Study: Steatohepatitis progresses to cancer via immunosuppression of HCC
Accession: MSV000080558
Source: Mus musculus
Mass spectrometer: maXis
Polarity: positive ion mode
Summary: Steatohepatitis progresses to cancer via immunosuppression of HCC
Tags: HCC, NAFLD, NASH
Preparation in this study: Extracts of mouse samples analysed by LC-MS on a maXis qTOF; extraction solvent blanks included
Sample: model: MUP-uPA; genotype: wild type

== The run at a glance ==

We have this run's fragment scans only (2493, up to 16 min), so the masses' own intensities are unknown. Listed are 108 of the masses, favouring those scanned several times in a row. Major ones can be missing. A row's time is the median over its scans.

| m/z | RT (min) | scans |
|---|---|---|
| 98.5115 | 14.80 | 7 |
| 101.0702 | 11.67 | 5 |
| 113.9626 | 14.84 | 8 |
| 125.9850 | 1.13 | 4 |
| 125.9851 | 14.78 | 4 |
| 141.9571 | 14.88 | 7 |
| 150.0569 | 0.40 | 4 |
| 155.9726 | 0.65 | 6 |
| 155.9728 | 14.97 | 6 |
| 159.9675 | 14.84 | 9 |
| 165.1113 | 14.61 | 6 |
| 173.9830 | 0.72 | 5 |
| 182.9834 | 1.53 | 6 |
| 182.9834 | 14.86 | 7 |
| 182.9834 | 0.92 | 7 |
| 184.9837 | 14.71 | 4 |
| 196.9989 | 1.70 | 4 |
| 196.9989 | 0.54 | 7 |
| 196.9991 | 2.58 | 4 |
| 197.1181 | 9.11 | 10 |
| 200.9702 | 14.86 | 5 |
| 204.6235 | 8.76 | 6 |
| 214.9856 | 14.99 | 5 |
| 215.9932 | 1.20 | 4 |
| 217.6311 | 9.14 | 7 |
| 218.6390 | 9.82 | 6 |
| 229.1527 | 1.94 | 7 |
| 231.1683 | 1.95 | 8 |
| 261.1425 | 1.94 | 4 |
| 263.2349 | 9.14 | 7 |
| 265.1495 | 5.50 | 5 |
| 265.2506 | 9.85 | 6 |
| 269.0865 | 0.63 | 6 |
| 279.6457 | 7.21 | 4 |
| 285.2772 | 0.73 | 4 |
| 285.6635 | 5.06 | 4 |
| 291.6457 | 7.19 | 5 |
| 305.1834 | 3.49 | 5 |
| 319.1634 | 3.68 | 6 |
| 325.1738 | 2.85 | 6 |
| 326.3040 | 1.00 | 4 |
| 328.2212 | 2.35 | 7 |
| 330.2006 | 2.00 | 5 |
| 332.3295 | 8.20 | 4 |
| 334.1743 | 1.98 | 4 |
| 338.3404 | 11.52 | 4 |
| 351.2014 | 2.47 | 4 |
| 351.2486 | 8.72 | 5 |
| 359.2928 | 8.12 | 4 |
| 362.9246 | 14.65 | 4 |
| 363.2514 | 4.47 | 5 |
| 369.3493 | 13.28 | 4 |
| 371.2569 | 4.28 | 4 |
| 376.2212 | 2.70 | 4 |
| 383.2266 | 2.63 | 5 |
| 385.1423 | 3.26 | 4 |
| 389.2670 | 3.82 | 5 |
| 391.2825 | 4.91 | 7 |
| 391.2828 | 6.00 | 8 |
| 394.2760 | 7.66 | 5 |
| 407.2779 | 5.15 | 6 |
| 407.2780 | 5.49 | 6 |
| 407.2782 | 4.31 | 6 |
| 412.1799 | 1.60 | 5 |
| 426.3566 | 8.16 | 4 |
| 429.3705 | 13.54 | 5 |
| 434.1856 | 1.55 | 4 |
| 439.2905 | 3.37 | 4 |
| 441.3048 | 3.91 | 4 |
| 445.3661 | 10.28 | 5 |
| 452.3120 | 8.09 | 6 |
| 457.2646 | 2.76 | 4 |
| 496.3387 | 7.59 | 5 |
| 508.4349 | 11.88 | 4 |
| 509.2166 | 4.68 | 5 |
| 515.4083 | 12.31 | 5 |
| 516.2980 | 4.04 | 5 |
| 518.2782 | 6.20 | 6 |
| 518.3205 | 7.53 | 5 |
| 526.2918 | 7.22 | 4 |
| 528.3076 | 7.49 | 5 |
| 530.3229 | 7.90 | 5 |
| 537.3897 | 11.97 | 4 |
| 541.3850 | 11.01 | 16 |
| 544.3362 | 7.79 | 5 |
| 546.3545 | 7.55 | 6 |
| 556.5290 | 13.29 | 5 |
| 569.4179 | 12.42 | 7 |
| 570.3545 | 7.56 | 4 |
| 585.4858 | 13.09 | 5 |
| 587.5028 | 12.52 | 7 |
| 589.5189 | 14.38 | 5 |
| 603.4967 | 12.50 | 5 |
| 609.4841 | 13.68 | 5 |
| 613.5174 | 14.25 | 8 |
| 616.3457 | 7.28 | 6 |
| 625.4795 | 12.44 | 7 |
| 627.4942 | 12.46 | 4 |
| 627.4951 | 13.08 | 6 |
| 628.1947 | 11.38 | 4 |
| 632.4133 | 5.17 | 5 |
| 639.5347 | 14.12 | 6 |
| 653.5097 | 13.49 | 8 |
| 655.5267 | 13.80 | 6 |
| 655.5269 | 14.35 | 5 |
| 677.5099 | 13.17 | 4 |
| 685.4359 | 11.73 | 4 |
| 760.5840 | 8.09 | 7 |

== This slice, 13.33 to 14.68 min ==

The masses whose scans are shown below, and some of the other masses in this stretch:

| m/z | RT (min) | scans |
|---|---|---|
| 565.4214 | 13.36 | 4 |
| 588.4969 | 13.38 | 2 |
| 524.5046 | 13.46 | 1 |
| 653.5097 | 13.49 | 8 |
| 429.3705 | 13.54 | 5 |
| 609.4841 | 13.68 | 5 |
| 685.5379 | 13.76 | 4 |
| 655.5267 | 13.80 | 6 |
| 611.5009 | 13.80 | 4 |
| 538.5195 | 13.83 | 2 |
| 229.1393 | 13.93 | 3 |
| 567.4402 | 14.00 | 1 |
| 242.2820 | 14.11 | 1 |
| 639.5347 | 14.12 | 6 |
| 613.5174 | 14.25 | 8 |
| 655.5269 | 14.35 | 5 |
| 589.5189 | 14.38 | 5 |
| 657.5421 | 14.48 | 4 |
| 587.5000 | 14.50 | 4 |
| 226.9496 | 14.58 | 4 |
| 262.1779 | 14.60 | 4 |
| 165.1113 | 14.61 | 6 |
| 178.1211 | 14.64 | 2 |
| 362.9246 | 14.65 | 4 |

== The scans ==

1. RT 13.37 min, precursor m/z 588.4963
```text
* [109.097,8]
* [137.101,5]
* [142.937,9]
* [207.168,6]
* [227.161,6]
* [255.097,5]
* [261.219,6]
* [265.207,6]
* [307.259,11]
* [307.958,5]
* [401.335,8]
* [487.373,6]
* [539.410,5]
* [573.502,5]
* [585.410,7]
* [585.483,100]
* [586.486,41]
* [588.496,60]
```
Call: Tentative composition C35H67NNaO4+. This ion alone may not settle the call.

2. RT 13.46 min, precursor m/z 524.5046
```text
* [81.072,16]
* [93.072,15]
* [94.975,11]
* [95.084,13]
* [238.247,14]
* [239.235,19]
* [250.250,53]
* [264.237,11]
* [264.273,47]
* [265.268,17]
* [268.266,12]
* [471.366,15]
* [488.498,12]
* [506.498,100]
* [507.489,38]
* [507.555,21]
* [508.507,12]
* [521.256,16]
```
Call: Tentative composition C33H66NO3+. Some main peaks are unassigned, so the spectrum may be mixed.

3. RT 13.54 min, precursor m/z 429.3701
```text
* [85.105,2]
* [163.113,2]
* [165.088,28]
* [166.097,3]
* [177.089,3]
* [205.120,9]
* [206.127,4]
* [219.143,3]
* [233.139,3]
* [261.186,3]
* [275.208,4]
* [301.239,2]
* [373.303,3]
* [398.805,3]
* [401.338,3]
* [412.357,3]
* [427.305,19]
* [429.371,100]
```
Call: Composition C29H49O2+; not identified further. Estimated probability 0.95.
Assigned peaks: m/z 165.088 C10H13O2+ | m/z 177.089 C11H13O2+ | m/z 205.120 C13H17O2+ | m/z 261.186 C17H25O2+ | m/z 373.303 C25H41O2+ loss of C4H8 | m/z 401.338 C27H45O2+ loss of C2H4 | m/z 429.371 C29H49O2+ (precursor)

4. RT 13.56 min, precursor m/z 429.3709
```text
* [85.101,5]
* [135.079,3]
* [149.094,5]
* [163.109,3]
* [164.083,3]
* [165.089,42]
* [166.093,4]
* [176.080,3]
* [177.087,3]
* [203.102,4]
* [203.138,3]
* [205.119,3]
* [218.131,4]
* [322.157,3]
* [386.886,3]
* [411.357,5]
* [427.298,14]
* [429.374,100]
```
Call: Composition C29H49O2+; not identified further. Estimated probability 0.97.
Assigned peaks: m/z 85.101 C6H13+ | m/z 135.079 C9H11O+ | m/z 149.094 C10H13O+ | m/z 163.109 C11H15O+ | m/z 165.089 C10H13O2+ | m/z 205.119 C13H17O2+ | m/z 411.357 C29H47O+ loss of H2O | m/z 429.374 C29H49O2+ (precursor)

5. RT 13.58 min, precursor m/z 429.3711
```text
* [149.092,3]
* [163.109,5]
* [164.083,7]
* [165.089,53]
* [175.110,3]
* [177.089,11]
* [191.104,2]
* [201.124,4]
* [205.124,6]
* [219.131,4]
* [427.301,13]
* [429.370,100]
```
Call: Composition C29H49O2+; not identified further. Estimated probability 0.98.
Assigned peaks: m/z 163.109 C11H15O+ | m/z 165.089 C10H13O2+ | m/z 175.110 C12H15O+ | m/z 177.089 C11H13O2+ | m/z 191.104 C12H15O2+ | m/z 201.124 C14H17O+ | m/z 429.370 C29H49O2+ (precursor)

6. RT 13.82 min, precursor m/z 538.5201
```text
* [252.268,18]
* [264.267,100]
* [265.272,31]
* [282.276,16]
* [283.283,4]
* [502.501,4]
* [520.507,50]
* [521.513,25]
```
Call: Cer 18:1;O2/16:0, C34H67NO3, [M+H]+; ceramide by its class-specific fragments.
Assigned peaks: m/z 252.268 C17H34N+ | m/z 264.267 C18H34N+ | m/z 282.276 C18H36NO+ | m/z 520.507 C34H66NO2+ loss of H2O

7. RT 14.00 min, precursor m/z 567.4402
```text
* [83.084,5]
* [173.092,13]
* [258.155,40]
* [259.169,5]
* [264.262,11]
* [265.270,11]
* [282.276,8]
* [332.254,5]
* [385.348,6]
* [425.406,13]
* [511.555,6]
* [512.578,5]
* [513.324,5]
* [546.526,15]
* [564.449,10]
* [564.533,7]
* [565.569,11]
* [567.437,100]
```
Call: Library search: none. No confident formula. Low-mass fragments fit 83.084 C6H11+.

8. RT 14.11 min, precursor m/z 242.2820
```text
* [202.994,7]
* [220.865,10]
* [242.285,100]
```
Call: Tentative composition C16H36N+. A better scan would help confirm this.

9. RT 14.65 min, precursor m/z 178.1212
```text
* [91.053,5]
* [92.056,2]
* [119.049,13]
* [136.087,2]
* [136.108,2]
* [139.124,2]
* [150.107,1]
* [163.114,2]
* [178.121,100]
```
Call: Composition C11H16NO+; not identified further. Estimated probability 0.99.
Assigned peaks: m/z 91.053 C7H7+ loss of C4H9NO | m/z 119.049 C8H7O+ loss of C3H9N | m/z 178.121 C11H16NO+ (precursor)
Structure candidates for C11H16NO [M]+, most likely first: (2-formylphenyl)methyl-trimethylazanium, C[N+](C)(C)Cc1ccccc1C=O, p=20% | (4-formylphenyl)methyl-trimethylazanium, C[N+](C)(C)Cc1ccc(C=O)cc1, p=20% | trimethyl-(2-oxo-1-phenylethyl)azanium, C[N+](C)(C)C(C=O)c1ccccc1, p=5% | trimethyl(phenacyl)azanium, C[N+](C)(C)CC(=O)c1ccccc1, p=5% | other, p=50%

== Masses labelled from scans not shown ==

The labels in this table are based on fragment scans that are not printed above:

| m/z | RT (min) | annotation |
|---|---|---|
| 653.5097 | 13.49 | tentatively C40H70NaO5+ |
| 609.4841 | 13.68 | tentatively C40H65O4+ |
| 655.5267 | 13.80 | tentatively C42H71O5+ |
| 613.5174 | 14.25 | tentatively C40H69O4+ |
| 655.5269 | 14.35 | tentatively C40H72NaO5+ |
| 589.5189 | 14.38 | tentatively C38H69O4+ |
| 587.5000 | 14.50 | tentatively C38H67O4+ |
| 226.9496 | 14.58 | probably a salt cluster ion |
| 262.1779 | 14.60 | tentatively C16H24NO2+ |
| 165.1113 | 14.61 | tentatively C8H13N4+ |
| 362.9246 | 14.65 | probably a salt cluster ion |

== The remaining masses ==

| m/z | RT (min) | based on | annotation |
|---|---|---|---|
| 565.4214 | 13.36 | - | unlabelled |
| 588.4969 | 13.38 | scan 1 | tentatively C35H67NNaO4+ |
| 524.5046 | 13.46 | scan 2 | tentatively C33H66NO3+ (the spectrum may be mixed) |
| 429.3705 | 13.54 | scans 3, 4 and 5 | C29H49O2+ |
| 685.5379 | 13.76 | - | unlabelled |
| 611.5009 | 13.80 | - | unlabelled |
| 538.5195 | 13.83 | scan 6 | Cer 18:1;O2/16:0, C34H67NO3 [M+H]+ |
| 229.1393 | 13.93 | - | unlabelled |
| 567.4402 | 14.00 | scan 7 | unlabelled |
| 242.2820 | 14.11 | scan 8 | tentatively C16H36N+ |
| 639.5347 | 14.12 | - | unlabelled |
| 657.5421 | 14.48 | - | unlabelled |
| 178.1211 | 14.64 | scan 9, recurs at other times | C11H16NO+ (perhaps background, or a peak's tail) |